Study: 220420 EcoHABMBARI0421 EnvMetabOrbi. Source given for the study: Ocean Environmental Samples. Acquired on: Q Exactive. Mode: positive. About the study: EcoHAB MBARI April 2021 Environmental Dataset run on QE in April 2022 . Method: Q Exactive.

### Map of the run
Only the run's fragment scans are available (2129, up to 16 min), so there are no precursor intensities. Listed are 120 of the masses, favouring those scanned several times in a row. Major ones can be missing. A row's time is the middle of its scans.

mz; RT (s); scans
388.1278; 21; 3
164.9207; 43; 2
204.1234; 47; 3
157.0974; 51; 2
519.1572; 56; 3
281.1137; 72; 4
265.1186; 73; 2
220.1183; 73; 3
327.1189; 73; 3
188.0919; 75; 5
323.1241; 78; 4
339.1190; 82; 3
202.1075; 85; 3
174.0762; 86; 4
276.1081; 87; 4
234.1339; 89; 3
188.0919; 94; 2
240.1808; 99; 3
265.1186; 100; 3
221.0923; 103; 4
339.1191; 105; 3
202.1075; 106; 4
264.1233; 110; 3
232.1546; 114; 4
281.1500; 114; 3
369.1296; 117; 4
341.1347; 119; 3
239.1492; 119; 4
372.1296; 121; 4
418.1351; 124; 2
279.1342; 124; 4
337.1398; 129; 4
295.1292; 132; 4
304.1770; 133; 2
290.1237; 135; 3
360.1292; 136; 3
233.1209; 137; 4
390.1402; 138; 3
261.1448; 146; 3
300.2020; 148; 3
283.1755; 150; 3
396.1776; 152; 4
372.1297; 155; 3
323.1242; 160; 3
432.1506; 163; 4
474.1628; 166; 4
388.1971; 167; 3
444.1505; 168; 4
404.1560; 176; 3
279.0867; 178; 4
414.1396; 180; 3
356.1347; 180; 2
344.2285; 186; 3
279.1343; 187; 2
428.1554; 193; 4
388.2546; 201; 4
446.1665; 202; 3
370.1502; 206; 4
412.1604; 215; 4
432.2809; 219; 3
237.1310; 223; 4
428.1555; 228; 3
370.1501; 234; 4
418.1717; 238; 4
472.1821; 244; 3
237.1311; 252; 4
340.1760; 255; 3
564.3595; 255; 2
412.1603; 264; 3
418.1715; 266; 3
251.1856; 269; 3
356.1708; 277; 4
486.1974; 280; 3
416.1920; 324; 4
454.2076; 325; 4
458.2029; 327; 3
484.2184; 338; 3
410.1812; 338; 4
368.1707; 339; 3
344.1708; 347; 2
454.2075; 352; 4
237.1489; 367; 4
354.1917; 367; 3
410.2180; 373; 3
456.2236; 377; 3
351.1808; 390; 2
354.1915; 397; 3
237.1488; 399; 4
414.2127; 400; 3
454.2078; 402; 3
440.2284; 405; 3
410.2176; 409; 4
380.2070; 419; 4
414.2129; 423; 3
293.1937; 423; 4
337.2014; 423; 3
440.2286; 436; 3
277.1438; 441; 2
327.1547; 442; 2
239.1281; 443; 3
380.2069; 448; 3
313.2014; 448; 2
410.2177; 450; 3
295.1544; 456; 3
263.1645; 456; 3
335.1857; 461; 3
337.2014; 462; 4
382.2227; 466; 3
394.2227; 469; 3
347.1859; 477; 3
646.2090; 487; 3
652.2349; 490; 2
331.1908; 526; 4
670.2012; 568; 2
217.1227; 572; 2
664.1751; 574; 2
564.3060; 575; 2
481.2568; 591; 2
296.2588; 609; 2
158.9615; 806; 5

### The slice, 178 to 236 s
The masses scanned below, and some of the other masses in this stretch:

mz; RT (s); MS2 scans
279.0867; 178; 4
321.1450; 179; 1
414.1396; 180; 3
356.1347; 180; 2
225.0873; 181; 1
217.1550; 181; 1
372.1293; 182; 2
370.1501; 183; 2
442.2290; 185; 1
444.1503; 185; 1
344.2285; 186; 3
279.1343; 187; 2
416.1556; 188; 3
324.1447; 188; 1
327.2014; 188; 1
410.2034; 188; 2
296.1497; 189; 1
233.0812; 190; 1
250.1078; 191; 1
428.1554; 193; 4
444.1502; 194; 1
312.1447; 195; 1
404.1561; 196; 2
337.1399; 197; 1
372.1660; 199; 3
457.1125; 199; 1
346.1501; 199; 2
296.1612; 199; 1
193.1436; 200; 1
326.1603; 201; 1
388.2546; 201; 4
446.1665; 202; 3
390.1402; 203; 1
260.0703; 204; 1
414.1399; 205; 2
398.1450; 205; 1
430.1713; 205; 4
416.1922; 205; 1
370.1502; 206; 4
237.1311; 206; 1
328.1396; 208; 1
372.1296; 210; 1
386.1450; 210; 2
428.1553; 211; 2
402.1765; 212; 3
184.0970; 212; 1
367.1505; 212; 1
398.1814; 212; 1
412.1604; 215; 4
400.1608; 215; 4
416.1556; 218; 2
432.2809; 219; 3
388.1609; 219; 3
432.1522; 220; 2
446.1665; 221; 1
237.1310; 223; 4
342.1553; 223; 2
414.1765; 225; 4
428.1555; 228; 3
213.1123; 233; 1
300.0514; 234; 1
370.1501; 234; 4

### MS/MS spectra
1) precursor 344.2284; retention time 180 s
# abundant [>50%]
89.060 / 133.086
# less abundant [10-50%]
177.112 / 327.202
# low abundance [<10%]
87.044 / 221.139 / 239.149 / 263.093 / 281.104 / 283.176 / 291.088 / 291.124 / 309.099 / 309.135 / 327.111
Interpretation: [M+NH4]+ of C14H30O8: heptaethylene glycol, OCCOCCOCCOCCOCCOCCOCCO, or an isomer much like it. Estimated probability 0.90.
Annotated peaks: 327.202 C14H31O8+ (NH3 lost); 177.112 C8H17O4+; 133.086 C6H13O3+; 89.060 C4H9O2+
Chance of each structure for C14H30O8 [M+NH4]+: heptaethylene glycol, OCCOCCOCCOCCOCCOCCOCCO, p=0.15; none of these, p=0.85

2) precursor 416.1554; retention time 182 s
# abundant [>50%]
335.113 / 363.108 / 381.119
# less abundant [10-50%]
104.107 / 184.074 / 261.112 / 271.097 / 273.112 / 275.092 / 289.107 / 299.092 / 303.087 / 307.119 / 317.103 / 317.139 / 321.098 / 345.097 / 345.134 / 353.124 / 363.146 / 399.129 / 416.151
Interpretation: Ion formula C18H26NO10+; adduct and structure open. Estimated probability 1.00.
Annotated peaks: 399.129 C18H23O10+ (NH3 lost); 381.119 C18H21O9+ (H2O + NH3 lost); 363.108 C18H19O8+ (2 H2O + NH3 lost); 353.124 C17H21O8+ (CH5NO2 lost); 345.097 C18H17O7+; 335.113 C17H19O7+; 321.098 C16H17O7+; 317.103 C17H17O6+; 307.119 C16H19O6+; 303.087 C16H15O6+; 299.092 C17H15O5+; 289.107 C16H17O5+; 275.092 C15H15O5+; 273.112 C16H17O4+; 271.097 C16H15O4+; 261.112 C15H17O4+

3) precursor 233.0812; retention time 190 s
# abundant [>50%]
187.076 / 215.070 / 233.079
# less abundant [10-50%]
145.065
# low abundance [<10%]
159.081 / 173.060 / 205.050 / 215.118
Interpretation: Mass differences fit H2O to 215.070, CH2O2 to 187.076. Formula candidates: C13H13O4+ 0.97. Top candidate: [M+H]+ of C13H12O4. Under C13H13O4+: fragments: 215.070 C13H11O3+, 187.076 C12H11O2+, 159.081 C11H11O+, 145.065 C10H9O+.

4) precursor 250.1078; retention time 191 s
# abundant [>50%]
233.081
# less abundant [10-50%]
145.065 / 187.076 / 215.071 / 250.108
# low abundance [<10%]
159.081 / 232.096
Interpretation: Ion formula C13H16NO4+; adduct and structure open. Estimated probability 0.98.
Annotated peaks: 250.108 C13H16NO4+ precursor; 233.081 C13H13O4+ (NH3 lost); 215.071 C13H11O3+ (H2O + NH3 lost); 187.076 C12H11O2+ (CH5NO2 lost); 145.065 C10H9O+

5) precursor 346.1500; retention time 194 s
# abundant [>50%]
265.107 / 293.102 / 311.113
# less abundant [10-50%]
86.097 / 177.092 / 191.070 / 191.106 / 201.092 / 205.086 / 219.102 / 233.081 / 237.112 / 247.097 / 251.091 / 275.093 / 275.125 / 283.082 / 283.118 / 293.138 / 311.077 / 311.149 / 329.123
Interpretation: Ion formula C15H24NO8+; adduct and structure open. Estimated probability 1.00.
Annotated peaks: 329.123 C15H21O8+ (NH3 lost); 311.113 C15H19O7+ (H2O + NH3 lost); 293.102 C15H17O6+ (2 H2O + NH3 lost); 283.118 C14H19O6+ (CH5NO2 lost); 283.082 C13H15O7+; 265.107 C14H17O5+; 251.091 C13H15O5+; 247.097 C14H15O4+; 237.112 C13H17O4+; 233.081 C13H13O4+; 219.102 C13H15O3+; 205.086 C12H13O3+; 201.092 C13H13O2+; 191.106 C12H15O2+; 177.092 C11H13O2+

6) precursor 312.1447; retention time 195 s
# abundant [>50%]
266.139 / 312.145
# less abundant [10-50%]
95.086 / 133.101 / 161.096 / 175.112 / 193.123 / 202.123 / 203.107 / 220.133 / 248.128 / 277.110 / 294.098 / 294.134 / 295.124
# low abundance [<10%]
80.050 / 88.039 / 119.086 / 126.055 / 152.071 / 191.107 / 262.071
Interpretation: C15H22NO6+; most likely C15H21NO6 as [M+H]+. No structure assigned. Estimated probability 0.99.
Annotated peaks: 312.145 C15H22NO6+ precursor; 294.134 C15H20NO5+ (H2O lost); 266.139 C14H20NO4+ (CH2O2 lost); 248.128 C14H18NO3+ (CH2O2 + H2O lost); 220.133 C13H18NO2+ (C2H4O4 lost); 203.107 C13H15O2+; 202.123 C13H16NO+; 193.123 C12H17O2+; 191.107 C12H15O2+; 175.112 C12H15O+; 161.096 C11H13O+; 152.071 C8H10NO2+; 133.101 C10H13+; 126.055 C6H8NO2+; 119.086 C9H11+; 95.086 C7H11+; 88.039 C3H6NO2+; 80.050 C5H6N+
Chance of each structure for C15H21NO6 [M+H]+: Domoic acid, CC(=CC=CC(C)C(=O)O)C1CNC(C(=O)O)C1CC(=O)O, p=0.11; none of these, p=0.89

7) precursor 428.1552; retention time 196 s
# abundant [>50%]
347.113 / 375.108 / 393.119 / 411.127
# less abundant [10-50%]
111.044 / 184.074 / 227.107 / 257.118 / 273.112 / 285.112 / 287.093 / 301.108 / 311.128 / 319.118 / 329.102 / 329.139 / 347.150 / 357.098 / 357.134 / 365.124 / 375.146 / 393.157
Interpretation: Ion formula C19H26NO10+; adduct and structure open. Estimated probability 0.99.
Annotated peaks: 393.119 C19H21O9+ (H2O + NH3 lost); 375.108 C19H19O8+ (2 H2O + NH3 lost); 365.124 C18H21O8+ (CH5NO2 lost); 357.098 C19H17O7+; 347.113 C18H19O7+; 329.102 C18H17O6+; 319.118 C17H19O6+; 301.108 C17H17O5+; 287.093 C16H15O5+; 285.112 C17H17O4+; 273.112 C16H17O4+; 257.118 C16H17O3+; 227.107 C15H15O2+; 111.044 C6H7O2+

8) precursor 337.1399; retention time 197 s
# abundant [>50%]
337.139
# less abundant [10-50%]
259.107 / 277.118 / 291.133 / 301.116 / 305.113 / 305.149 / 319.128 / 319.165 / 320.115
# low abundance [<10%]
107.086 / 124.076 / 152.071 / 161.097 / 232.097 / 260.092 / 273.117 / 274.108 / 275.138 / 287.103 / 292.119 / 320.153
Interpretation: Ion formula C16H21N2O6+; adduct and structure open. Estimated probability 0.99.
Annotated peaks: 337.139 C16H21N2O6+ precursor; 319.128 C16H19N2O5+ (H2O lost); 305.113 C15H17N2O5+ (CH4O lost); 292.119 C15H18NO5+ (CH3NO lost); 287.103 C15H15N2O4+; 277.118 C14H17N2O4+ (C2H4O2 lost); 274.108 C15H16NO4+ (CH5NO2 lost); 260.092 C14H14NO4+ (C2H7NO2 lost); 232.097 C13H14NO3+; 161.097 C11H13O+; 152.071 C8H10NO2+; 124.076 C7H10NO+; 107.086 C8H11+

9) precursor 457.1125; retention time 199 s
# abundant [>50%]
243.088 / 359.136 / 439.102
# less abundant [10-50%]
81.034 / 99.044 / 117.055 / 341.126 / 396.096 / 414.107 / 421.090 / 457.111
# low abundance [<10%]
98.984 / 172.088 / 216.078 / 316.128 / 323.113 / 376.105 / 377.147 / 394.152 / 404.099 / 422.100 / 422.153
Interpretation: [M+H]+ of C17H21N4O9P. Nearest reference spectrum flavin mononucleotide, O=c1[nH]c(=O)nc2n(CC(O)C(O)C(O)COP(=O)(O)O)c3cc(C)c(C)cc3nc1-2; the fit is partial, so an isomer is as likely.
Annotated peaks: 457.111 C17H22N4O9P+ precursor; 439.102 C17H20N4O8P+ (H2O lost); 414.107 C16H21N3O8P+ (HNCO lost); 396.096 C16H19N3O7P+ (CH3NO2 lost); 377.147 C17H21N4O6+ (HPO3 lost); 359.136 C17H19N4O5+ (H3PO4 lost); 341.126 C15H22N2O5P+; 243.088 C12H11N4O2+; 216.078 C9H15NO3P+; 172.088 C10H10N3+; 117.055 C5H9O3+; 99.044 C5H7O2+; 98.984 H4O4P+; 81.034 C5H5O+

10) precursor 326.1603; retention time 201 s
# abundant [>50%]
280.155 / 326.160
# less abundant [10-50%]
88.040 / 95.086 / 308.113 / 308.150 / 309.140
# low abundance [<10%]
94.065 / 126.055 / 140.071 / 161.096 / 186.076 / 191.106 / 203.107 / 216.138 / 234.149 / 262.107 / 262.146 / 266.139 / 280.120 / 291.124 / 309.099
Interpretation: C16H24NO6+; most likely C16H23NO6 as [M+H]+. No structure assigned. Estimated probability 0.94. Class: Carboxylic acids and derivatives.
Annotated peaks: 326.160 C16H24NO6+ precursor; 308.150 C16H22NO5+ (H2O lost); 280.155 C15H22NO4+ (CH2O2 lost); 266.139 C14H20NO4+ (C2H4O2 lost); 234.149 C14H20NO2+ (C2H4O4 lost); 216.138 C14H18NO+; 203.107 C13H15O2+; 191.106 C12H15O2+; 186.076 C8H12NO4+; 161.096 C11H13O+; 140.071 C7H10NO2+; 126.055 C6H8NO2+; 95.086 C7H11+; 94.065 C6H8N+; 88.040 C3H6NO2+

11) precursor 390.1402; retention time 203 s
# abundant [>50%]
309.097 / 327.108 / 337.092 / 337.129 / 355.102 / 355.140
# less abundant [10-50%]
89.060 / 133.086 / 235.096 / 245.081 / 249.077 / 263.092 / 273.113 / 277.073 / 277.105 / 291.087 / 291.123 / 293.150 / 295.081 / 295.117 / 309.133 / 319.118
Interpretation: C16H24NO10+; most likely C16H20O10 as [M+NH4]+. No structure assigned. Estimated probability 0.95.
Annotated peaks: 355.102 C16H19O9+ (H2O + NH3 lost); 337.092 C16H17O8+ (2 H2O + NH3 lost); 327.108 C15H19O8+ (CH5NO2 lost); 309.097 C15H17O7+; 295.081 C14H15O7+; 291.087 C15H15O6+; 263.092 C14H15O5+; 249.077 C13H13O5+; 245.081 C14H13O4+; 235.096 C13H15O4+; 133.086 C6H13O3+; 89.060 C4H9O2+

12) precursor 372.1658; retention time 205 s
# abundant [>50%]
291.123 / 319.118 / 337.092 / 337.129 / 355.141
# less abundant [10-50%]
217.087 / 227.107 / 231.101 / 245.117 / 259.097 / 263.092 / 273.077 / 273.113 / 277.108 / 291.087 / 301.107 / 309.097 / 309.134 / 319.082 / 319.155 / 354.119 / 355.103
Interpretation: C17H26NO8+; most likely C17H22O8 as [M+NH4]+. No structure assigned. Estimated probability 0.97.
Annotated peaks: 337.129 C17H21O7+ (H2O + NH3 lost); 319.118 C17H19O6+ (2 H2O + NH3 lost); 309.134 C16H21O6+ (CH5NO2 lost); 309.097 C15H17O7+; 301.107 C17H17O5+; 291.123 C16H19O5+; 291.087 C15H15O6+; 277.108 C15H17O5+; 273.113 C16H17O4+; 273.077 C15H13O5+; 263.092 C14H15O5+; 259.097 C15H15O4+; 245.117 C15H17O3+; 231.101 C14H15O3+; 227.107 C15H15O2+

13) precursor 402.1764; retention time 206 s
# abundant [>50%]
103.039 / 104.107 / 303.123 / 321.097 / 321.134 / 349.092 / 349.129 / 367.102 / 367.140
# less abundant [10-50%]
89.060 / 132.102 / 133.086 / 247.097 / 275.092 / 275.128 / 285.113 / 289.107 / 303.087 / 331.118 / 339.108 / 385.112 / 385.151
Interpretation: Ion formula C18H28NO9+; adduct and structure open. Estimated probability 1.00.
Annotated peaks: 385.151 C18H25O9+ (NH3 lost); 367.140 C18H23O8+ (H2O + NH3 lost); 349.129 C18H21O7+ (2 H2O + NH3 lost); 339.108 C16H19O8+; 331.118 C18H19O6+; 321.134 C17H21O6+; 321.097 C16H17O7+; 303.123 C17H19O5+; 303.087 C16H15O6+; 289.107 C16H17O5+; 285.113 C17H17O4+; 275.128 C16H19O4+; 275.092 C15H15O5+; 133.086 C6H13O3+; 103.039 C4H7O3+; 89.060 C4H9O2+

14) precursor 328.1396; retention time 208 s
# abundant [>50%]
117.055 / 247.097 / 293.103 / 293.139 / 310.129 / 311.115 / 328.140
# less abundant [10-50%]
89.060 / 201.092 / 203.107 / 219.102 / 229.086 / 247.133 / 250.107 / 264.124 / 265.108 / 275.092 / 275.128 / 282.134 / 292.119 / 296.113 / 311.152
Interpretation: Ion formula C15H22NO7+; adduct and structure open. Estimated probability 1.00.
Annotated peaks: 328.140 C15H22NO7+ precursor; 310.129 C15H20NO6+ (H2O lost); 296.113 C14H18NO6+ (CH4O lost); 293.103 C15H17O6+ (H2O + NH3 lost); 292.119 C15H18NO5+ (2 H2O lost); 282.134 C14H20NO5+ (CH2O2 lost); 275.092 C15H15O5+ (2 H2O + NH3 lost); 265.108 C14H17O5+ (CH5NO2 lost); 264.124 C14H18NO4+ (CH2O2 + H2O lost); 250.107 C13H16NO4+ (C2H6O3 lost); 247.097 C14H15O4+; 229.086 C14H13O3+; 219.102 C13H15O3+; 203.107 C13H15O2+; 201.092 C13H13O2+; 117.055 C5H9O3+; 89.060 C4H9O2+

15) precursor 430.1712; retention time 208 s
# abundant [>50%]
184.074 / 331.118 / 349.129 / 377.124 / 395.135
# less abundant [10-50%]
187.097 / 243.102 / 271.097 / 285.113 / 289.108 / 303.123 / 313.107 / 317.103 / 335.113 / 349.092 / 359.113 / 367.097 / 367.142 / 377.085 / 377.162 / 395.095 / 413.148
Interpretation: Formula C19H24O10 ([M+NH4]+), rings plus double bonds: 8. No structure assigned.
Annotated peaks: 395.135 C19H23O9+ (H2O + NH3 lost); 377.124 C19H21O8+ (2 H2O + NH3 lost); 359.113 C19H19O7+; 349.129 C18H21O7+; 349.092 C17H17O8+; 335.113 C17H19O7+; 331.118 C18H19O6+; 317.103 C17H17O6+; 313.107 C18H17O5+; 303.123 C17H19O5+; 289.108 C16H17O5+; 285.113 C17H17O4+; 271.097 C16H15O4+; 187.097 C9H15O4+

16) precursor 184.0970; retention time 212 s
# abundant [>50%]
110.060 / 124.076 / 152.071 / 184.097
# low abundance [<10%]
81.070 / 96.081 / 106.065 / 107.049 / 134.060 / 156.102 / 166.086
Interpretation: C9H14NO3+; most likely C9H13NO3 as [M+H]+. No structure assigned. Estimated probability 0.82.
Annotated peaks: 184.097 C9H14NO3+ precursor; 166.086 C9H12NO2+ (H2O lost); 152.071 C8H10NO2+ (CH4O lost); 134.060 C8H8NO+; 124.076 C7H10NO+ (C2H4O2 lost); 110.060 C6H8NO+ (C3H6O2 lost); 96.081 C6H10N+ (C3H4O3 lost)

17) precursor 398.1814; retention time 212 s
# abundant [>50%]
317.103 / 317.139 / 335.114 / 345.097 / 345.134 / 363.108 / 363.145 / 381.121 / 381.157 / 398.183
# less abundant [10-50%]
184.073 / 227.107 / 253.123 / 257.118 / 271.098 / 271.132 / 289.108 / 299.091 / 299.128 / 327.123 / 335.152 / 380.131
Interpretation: C19H28NO8+; most likely C19H24O8 as [M+NH4]+. No structure assigned. Estimated probability 0.97.
Annotated peaks: 398.183 C19H28NO8+ precursor; 363.145 C19H23O7+ (H2O + NH3 lost); 345.134 C19H21O6+ (2 H2O + NH3 lost); 335.114 C17H19O7+; 327.123 C19H19O5+; 317.139 C18H21O5+; 317.103 C17H17O6+; 299.128 C18H19O4+; 299.091 C17H15O5+; 289.108 C16H17O5+; 271.132 C17H19O3+; 271.098 C16H15O4+; 257.118 C16H17O3+; 253.123 C17H17O2+

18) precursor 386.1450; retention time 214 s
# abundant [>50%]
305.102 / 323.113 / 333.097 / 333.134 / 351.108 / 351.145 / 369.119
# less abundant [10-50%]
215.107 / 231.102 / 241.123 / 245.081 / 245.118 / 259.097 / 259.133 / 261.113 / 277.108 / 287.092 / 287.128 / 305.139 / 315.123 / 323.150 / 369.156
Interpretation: C17H24NO9+; most likely C17H20O9 as [M+NH4]+. No structure assigned. Estimated probability 0.96.
Annotated peaks: 369.119 C17H21O9+ (NH3 lost); 351.108 C17H19O8+ (H2O + NH3 lost); 333.097 C17H17O7+ (2 H2O + NH3 lost); 323.113 C16H19O7+ (CH5NO2 lost); 305.102 C16H17O6+; 287.092 C16H15O5+; 277.108 C15H17O5+; 261.113 C15H17O4+; 259.133 C16H19O3+; 259.097 C15H15O4+; 245.118 C15H17O3+; 245.081 C14H13O4+; 241.123 C16H17O2+; 231.102 C14H15O3+; 215.107 C14H15O2+

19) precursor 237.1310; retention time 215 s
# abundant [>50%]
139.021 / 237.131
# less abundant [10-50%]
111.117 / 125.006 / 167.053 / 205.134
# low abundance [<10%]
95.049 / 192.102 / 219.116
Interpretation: Ion formula C14H21OS+; adduct and structure open. Estimated probability 1.00.
Annotated peaks: 237.131 C14H21OS+ precursor; 167.053 C9H11OS+ (C5H10 lost); 139.021 C7H7OS+ (C7H14 lost); 125.006 C6H5OS+; 111.117 C8H15+

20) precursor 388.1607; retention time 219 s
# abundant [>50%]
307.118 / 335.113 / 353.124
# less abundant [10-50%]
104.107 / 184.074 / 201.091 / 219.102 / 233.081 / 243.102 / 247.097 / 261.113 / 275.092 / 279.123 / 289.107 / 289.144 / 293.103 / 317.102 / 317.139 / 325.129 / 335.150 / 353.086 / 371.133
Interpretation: Ion formula C17H26NO9+; adduct and structure open. Estimated probability 1.00. Class: Prenol lipids.
Annotated peaks: 353.124 C17H21O8+ (H2O + NH3 lost); 335.113 C17H19O7+ (2 H2O + NH3 lost); 325.129 C16H21O7+ (CH5NO2 lost); 317.102 C17H17O6+; 307.118 C16H19O6+; 293.103 C15H17O6+; 289.107 C16H17O5+; 279.123 C15H19O5+; 275.092 C15H15O5+; 261.113 C15H17O4+; 247.097 C14H15O4+; 243.102 C15H15O3+; 219.102 C13H15O3+; 201.091 C13H13O2+

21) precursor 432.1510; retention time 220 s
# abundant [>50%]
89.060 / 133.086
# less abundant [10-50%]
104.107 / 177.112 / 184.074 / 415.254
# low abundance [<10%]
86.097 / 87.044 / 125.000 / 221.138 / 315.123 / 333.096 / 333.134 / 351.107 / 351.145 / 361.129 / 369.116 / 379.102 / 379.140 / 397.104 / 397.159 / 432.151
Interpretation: Tentative composition C18H26NO11+. Estimated probability 0.55.
Annotated peaks: 432.151 C18H26NO11+ precursor; 351.107 C17H19O8+; 177.112 C8H17O4+; 133.086 C6H13O3+; 89.060 C4H9O2+; 87.044 C4H7O2+

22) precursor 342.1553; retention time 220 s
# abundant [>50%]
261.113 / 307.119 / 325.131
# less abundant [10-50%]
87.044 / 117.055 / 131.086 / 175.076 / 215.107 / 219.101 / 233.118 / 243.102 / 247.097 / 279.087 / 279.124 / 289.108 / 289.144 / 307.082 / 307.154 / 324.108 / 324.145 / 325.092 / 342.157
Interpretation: Ion formula C16H24NO7+; adduct and structure open. Estimated probability 1.00.
Annotated peaks: 342.157 C16H24NO7+ precursor; 324.145 C16H22NO6+ (H2O lost); 307.119 C16H19O6+ (H2O + NH3 lost); 289.108 C16H17O5+ (2 H2O + NH3 lost); 279.124 C15H19O5+ (CH5NO2 lost); 279.087 C14H15O6+; 261.113 C15H17O4+; 247.097 C14H15O4+; 243.102 C15H15O3+; 233.118 C14H17O3+; 219.101 C13H15O3+; 215.107 C14H15O2+; 175.076 C11H11O2+; 131.086 C10H11+; 117.055 C5H9O3+; 87.044 C4H7O2+

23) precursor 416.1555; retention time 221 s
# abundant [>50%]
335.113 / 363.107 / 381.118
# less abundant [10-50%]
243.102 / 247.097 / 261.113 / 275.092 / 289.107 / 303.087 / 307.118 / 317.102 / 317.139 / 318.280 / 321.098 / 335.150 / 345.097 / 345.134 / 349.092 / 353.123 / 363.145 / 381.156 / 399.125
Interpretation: C18H26NO10+; most likely C18H22O10 as [M+NH4]+. No structure assigned. Estimated probability 0.98.
Annotated peaks: 381.118 C18H21O9+ (H2O + NH3 lost); 363.107 C18H19O8+ (2 H2O + NH3 lost); 353.123 C17H21O8+ (CH5NO2 lost); 349.092 C17H17O8+; 345.097 C18H17O7+; 335.113 C17H19O7+; 321.098 C16H17O7+; 317.102 C17H17O6+; 307.118 C16H19O6+; 303.087 C16H15O6+; 289.107 C16H17O5+; 275.092 C15H15O5+; 261.113 C15H17O4+; 247.097 C14H15O4+; 243.102 C15H15O3+

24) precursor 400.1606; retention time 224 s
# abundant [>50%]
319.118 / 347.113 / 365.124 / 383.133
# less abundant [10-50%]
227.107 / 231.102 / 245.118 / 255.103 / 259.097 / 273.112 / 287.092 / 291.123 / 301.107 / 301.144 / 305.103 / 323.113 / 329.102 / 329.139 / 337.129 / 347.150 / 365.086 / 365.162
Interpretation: C18H26NO9+; most likely C18H22O9 as [M+NH4]+. No structure assigned. Estimated probability 0.99.
Annotated peaks: 365.124 C18H21O8+ (H2O + NH3 lost); 347.113 C18H19O7+ (2 H2O + NH3 lost); 337.129 C17H21O7+ (CH5NO2 lost); 329.102 C18H17O6+; 323.113 C16H19O7+ (C2H7NO2 lost); 319.118 C17H19O6+; 305.103 C16H17O6+; 301.107 C17H17O5+; 291.123 C16H19O5+; 287.092 C16H15O5+; 273.112 C16H17O4+; 259.097 C15H15O4+; 255.103 C16H15O3+; 245.118 C15H17O3+; 231.102 C14H15O3+; 227.107 C15H15O2+

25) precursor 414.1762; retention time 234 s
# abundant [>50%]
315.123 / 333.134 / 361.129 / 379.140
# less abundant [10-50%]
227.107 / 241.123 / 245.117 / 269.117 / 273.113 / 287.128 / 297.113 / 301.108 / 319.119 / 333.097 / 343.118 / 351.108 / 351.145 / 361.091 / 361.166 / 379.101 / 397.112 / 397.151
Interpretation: C19H28NO9+; most likely C19H24O9 as [M+NH4]+. No structure assigned. Estimated probability 0.99.
Annotated peaks: 397.151 C19H25O9+ (NH3 lost); 379.140 C19H23O8+ (H2O + NH3 lost); 361.129 C19H21O7+ (2 H2O + NH3 lost); 351.145 C18H23O7+ (CH5NO2 lost); 351.108 C17H19O8+; 343.118 C19H19O6+; 333.134 C18H21O6+; 333.097 C17H17O7+; 315.123 C18H19O5+; 301.108 C17H17O5+; 297.113 C18H17O4+; 287.128 C17H19O4+; 273.113 C16H17O4+; 269.117 C17H17O3+; 245.117 C15H17O3+; 241.123 C16H17O2+; 227.107 C15H15O2+

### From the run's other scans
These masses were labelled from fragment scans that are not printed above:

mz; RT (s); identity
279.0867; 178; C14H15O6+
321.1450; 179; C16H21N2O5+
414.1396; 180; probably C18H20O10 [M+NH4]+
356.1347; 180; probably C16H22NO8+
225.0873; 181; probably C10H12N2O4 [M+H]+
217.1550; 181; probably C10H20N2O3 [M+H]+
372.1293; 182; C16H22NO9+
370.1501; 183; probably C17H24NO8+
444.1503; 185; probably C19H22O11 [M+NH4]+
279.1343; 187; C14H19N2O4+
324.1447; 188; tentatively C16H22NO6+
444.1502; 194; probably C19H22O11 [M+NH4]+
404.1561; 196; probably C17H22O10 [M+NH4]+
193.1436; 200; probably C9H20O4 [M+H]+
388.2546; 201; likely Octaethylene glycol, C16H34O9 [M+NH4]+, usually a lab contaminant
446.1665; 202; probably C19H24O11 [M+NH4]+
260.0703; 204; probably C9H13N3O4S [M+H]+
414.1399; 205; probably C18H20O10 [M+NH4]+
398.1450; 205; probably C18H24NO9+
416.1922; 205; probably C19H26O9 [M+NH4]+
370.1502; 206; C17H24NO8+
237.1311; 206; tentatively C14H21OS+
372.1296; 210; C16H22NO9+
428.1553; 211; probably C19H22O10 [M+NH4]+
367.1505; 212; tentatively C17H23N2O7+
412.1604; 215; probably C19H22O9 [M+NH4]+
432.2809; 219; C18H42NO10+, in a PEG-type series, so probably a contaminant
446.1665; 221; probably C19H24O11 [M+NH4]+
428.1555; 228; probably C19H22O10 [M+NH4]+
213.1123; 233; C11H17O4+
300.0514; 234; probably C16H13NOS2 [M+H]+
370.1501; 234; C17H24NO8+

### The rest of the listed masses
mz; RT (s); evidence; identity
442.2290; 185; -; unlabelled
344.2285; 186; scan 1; heptaethylene glycol or an isomer, C14H30O8 [M+NH4]+, usually a lab contaminant
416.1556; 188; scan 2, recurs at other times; C18H26NO10+ (perhaps background, or a peak's tail)
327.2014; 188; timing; probably [M+H]+ of the molecule that gives 344.2285 (heptaethylene glycol or an isomer), usually a lab contaminant
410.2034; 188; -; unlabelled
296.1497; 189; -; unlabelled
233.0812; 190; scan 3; unlabelled
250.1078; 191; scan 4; C13H16NO4+
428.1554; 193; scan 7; C19H26NO10+
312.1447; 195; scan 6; probably C15H21NO6 [M+H]+
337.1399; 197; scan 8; C16H21N2O6+
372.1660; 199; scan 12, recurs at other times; probably C17H22O8 [M+NH4]+ (perhaps background, or a peak's tail)
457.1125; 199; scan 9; tentatively flavin mononucleotide or an isomer, C17H21N4O9P [M+H]+
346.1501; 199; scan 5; C15H24NO8+
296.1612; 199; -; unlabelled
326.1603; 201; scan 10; probably C16H23NO6 [M+H]+
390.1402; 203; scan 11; probably C16H20O10 [M+NH4]+
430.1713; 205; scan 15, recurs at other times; probably C19H24O10 [M+NH4]+ (perhaps background, or a peak's tail)
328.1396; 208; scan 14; C15H22NO7+
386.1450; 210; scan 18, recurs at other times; probably C17H20O9 [M+NH4]+ (perhaps background, or a peak's tail)
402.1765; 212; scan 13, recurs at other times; C18H28NO9+ (perhaps background, or a peak's tail)
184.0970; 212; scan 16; probably C9H13NO3 [M+H]+
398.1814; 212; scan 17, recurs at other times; probably C19H24O8 [M+NH4]+ (perhaps background, or a peak's tail)
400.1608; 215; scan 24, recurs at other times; probably C18H22O9 [M+NH4]+ (perhaps background, or a peak's tail)
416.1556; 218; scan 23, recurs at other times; probably C18H22O10 [M+NH4]+ (perhaps background, or a peak's tail)
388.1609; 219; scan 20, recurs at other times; C17H26NO9+ (perhaps background, or a peak's tail)
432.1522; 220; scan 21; tentatively C18H26NO11+
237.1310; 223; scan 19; C14H21OS+
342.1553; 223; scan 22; C16H24NO7+
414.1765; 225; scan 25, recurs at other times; probably C19H24O9 [M+NH4]+ (perhaps background, or a peak's tail)

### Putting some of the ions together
- At 186 s, 2 masses probably come from one molecule, heptaethylene glycol or an isomer (C14H30O8), usually a lab contaminant: 344.2285 [M+NH4]+ and 327.2014 [M+H]+.